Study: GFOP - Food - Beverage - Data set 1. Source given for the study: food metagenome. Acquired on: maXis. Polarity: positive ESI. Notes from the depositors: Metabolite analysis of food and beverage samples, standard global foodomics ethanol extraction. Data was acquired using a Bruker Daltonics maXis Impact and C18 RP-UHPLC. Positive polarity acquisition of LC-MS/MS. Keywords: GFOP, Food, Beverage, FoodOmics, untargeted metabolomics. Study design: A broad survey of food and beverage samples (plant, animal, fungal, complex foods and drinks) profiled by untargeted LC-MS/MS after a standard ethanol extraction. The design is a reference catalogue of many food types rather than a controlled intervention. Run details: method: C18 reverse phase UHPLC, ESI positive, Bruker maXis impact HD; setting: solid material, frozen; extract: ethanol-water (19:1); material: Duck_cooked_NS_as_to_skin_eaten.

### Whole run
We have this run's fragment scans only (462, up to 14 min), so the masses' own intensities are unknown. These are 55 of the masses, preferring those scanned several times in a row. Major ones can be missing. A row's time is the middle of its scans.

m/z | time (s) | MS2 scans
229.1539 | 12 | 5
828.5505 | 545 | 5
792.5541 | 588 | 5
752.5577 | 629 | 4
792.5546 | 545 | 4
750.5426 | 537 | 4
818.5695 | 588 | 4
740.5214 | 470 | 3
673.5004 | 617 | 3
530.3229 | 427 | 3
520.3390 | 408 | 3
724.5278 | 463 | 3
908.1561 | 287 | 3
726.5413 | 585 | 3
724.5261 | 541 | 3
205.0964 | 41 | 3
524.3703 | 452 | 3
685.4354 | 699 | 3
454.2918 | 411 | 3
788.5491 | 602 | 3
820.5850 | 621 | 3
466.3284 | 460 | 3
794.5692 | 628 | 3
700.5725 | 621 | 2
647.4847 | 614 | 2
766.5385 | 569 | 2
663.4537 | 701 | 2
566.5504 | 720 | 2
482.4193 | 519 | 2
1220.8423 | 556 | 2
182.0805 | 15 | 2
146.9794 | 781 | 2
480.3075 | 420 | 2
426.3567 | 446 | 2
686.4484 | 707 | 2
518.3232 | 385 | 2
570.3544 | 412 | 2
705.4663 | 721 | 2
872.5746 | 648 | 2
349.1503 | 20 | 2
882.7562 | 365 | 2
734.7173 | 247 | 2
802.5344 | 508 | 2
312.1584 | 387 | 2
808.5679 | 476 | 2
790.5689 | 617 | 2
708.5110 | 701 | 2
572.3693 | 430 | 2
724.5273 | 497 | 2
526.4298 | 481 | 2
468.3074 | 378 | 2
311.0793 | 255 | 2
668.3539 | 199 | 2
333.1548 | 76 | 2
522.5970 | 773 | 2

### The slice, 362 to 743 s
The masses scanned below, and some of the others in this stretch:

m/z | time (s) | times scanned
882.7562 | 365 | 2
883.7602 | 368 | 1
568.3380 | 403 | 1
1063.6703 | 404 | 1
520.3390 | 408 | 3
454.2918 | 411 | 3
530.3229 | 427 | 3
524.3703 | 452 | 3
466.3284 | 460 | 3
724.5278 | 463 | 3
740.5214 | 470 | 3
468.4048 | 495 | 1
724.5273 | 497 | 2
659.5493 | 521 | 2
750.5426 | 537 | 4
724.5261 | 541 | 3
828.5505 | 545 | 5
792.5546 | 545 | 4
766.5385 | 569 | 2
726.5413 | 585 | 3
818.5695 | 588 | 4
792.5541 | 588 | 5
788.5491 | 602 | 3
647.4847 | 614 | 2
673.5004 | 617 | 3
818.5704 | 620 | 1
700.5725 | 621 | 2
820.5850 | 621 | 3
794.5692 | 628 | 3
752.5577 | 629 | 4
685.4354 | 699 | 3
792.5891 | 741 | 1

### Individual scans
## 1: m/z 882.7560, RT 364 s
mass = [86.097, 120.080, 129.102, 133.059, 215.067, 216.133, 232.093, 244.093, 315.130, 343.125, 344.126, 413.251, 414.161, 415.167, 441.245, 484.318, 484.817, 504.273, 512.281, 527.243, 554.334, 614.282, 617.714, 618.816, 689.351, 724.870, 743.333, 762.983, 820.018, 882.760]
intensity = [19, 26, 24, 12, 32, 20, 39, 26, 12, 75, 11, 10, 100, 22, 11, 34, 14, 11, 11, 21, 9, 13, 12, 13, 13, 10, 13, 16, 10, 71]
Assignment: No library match. No confident formula. Low-mass fragments fit 129.102 C6H13N2O+, 120.080 C8H10N+, 86.097 C5H12N+. Commonly read as 120.080 (phenylalanine immonium), 86.097 (leucine or isoleucine immonium), though other structures fit.

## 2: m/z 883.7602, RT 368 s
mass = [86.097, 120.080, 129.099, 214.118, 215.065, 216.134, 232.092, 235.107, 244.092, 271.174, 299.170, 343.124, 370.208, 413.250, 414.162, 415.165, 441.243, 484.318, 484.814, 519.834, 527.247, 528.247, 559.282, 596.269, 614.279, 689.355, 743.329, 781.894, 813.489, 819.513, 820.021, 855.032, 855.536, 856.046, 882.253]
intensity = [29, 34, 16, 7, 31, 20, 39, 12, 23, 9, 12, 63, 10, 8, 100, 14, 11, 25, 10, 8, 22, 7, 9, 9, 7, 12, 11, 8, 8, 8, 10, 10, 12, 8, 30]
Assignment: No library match. No confident formula. Low-mass fragments fit 120.080 C8H10N+, 86.097 C5H12N+. Commonly read as 120.080 (phenylalanine immonium), 86.097 (leucine or isoleucine immonium), though other structures fit.

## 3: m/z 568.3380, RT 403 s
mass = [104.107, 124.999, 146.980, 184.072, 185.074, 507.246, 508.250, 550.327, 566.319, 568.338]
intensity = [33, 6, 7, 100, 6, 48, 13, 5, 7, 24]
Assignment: Likely the lipid LPC 22:6 (C30H50NO7P, [M+H]+). Estimated probability 0.80.

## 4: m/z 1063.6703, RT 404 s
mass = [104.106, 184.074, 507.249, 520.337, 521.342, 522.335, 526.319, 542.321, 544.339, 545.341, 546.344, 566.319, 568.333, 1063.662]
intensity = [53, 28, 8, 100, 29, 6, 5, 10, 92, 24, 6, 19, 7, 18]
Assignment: Ion formula probably C54H101N2O14P2+. Another ion of the same compound would help confirm this. Some main peaks are unassigned, so the spectrum may be mixed.

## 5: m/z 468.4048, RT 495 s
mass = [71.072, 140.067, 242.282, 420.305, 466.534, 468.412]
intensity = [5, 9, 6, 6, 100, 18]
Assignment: Ion formula probably C28H54NO4+. A better scan would help confirm this. Some main peaks are unassigned, so the spectrum may be mixed.

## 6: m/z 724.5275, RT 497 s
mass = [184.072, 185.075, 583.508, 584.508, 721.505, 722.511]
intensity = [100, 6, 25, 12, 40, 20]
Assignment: Ion formula probably C41H75NO7P+. Estimated probability 0.83. Class: Glycerophospholipids.

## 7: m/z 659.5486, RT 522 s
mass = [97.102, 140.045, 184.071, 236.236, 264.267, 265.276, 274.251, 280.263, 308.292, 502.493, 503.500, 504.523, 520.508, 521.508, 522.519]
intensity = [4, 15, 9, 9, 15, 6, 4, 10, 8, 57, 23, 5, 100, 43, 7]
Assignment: Ion formula probably C44H71N2O2+. Another ion of the same compound would help confirm this. Estimated probability 0.55.

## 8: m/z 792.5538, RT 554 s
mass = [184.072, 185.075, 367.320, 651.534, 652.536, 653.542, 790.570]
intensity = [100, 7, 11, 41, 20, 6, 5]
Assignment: Peaks explained: 651.534 C43H71O4+, 367.320 C23H43O3+. Composition C45H79NO8P+; not identified further. Estimated probability 0.97. Class: Glycerophospholipids.

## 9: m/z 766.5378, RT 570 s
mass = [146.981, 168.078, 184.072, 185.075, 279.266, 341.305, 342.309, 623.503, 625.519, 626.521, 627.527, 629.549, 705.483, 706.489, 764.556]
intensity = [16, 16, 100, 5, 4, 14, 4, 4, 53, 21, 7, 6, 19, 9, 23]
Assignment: Assigned ions: 705.483 C41H70O7P+, 625.519 C41H69O4+. Composition C43H77NO8P+; not identified further. Estimated probability 0.99. Class: Glycerophospholipids.

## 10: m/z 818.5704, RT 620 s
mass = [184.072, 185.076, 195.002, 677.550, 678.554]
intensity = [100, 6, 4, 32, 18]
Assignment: Composition C47H81NO8P+; not identified further. Estimated probability 0.94. Class: Glycerophospholipids.

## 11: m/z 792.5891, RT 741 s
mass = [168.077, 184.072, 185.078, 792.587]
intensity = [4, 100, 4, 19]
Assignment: Likely the lipid PC O-38:6 (C46H82NO7P, [M+H]+). Estimated probability 0.83.

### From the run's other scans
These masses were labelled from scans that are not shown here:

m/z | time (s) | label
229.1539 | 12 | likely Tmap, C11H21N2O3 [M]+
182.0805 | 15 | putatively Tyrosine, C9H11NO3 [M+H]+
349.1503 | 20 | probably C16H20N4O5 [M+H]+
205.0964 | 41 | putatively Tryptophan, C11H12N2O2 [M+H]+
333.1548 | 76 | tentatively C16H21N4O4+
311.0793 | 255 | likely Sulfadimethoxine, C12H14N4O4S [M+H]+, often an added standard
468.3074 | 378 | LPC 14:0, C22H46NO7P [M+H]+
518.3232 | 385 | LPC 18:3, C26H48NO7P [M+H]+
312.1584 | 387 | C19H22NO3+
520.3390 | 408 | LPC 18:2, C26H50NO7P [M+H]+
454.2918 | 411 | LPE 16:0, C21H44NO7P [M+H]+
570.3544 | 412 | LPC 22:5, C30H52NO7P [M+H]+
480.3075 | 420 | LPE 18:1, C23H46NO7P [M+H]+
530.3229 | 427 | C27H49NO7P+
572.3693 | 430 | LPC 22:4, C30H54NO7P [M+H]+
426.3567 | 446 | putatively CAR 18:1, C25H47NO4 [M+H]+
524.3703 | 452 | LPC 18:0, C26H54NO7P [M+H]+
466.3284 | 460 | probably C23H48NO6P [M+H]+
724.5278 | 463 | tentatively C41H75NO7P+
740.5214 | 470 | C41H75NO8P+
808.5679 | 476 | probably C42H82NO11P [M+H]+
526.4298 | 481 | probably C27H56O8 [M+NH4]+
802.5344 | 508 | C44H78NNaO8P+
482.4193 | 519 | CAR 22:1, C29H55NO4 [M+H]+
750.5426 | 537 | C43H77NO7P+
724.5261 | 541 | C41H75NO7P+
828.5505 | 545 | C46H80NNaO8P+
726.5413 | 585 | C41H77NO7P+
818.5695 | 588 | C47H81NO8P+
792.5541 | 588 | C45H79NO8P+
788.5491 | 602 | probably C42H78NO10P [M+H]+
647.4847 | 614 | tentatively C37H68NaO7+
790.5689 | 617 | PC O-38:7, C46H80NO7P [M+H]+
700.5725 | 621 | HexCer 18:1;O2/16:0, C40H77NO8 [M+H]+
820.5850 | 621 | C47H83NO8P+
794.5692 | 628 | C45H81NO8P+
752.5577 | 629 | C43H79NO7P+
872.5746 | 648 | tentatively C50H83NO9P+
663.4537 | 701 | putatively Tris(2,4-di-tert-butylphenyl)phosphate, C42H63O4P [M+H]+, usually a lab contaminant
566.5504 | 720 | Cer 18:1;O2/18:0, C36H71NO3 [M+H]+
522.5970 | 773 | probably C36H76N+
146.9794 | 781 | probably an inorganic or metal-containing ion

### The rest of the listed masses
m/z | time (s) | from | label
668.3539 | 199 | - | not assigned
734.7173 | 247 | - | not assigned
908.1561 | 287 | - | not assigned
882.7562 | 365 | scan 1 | not assigned
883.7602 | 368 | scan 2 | not assigned
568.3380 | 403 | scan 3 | likely LPC 22:6, C30H50NO7P [M+H]+
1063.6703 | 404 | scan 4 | tentatively C54H101N2O14P2+ (the spectrum may be mixed)
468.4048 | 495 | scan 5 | tentatively C28H54NO4+ (the spectrum may be mixed)
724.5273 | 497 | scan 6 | tentatively C41H75NO7P+
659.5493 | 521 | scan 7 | tentatively C44H71N2O2+
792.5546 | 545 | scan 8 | C45H79NO8P+
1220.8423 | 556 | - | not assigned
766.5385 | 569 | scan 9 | C43H77NO8P+
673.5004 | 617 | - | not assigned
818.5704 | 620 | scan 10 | C47H81NO8P+
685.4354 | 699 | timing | probably [M+Na]+ of the molecule that gives 663.4537 (putatively Tris(2,4-di-tert-butylphenyl)phosphate), usually a lab contaminant
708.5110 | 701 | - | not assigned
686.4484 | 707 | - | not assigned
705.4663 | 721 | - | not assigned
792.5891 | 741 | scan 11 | likely PC O-38:6, C46H82NO7P [M+H]+

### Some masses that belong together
- At 701 s, 2 masses probably come from one molecule, putatively Tris(2,4-di-tert-butylphenyl)phosphate (C42H63O4P), usually a lab contaminant: 663.4537 [M+H]+ and 685.4354 [M+Na]+.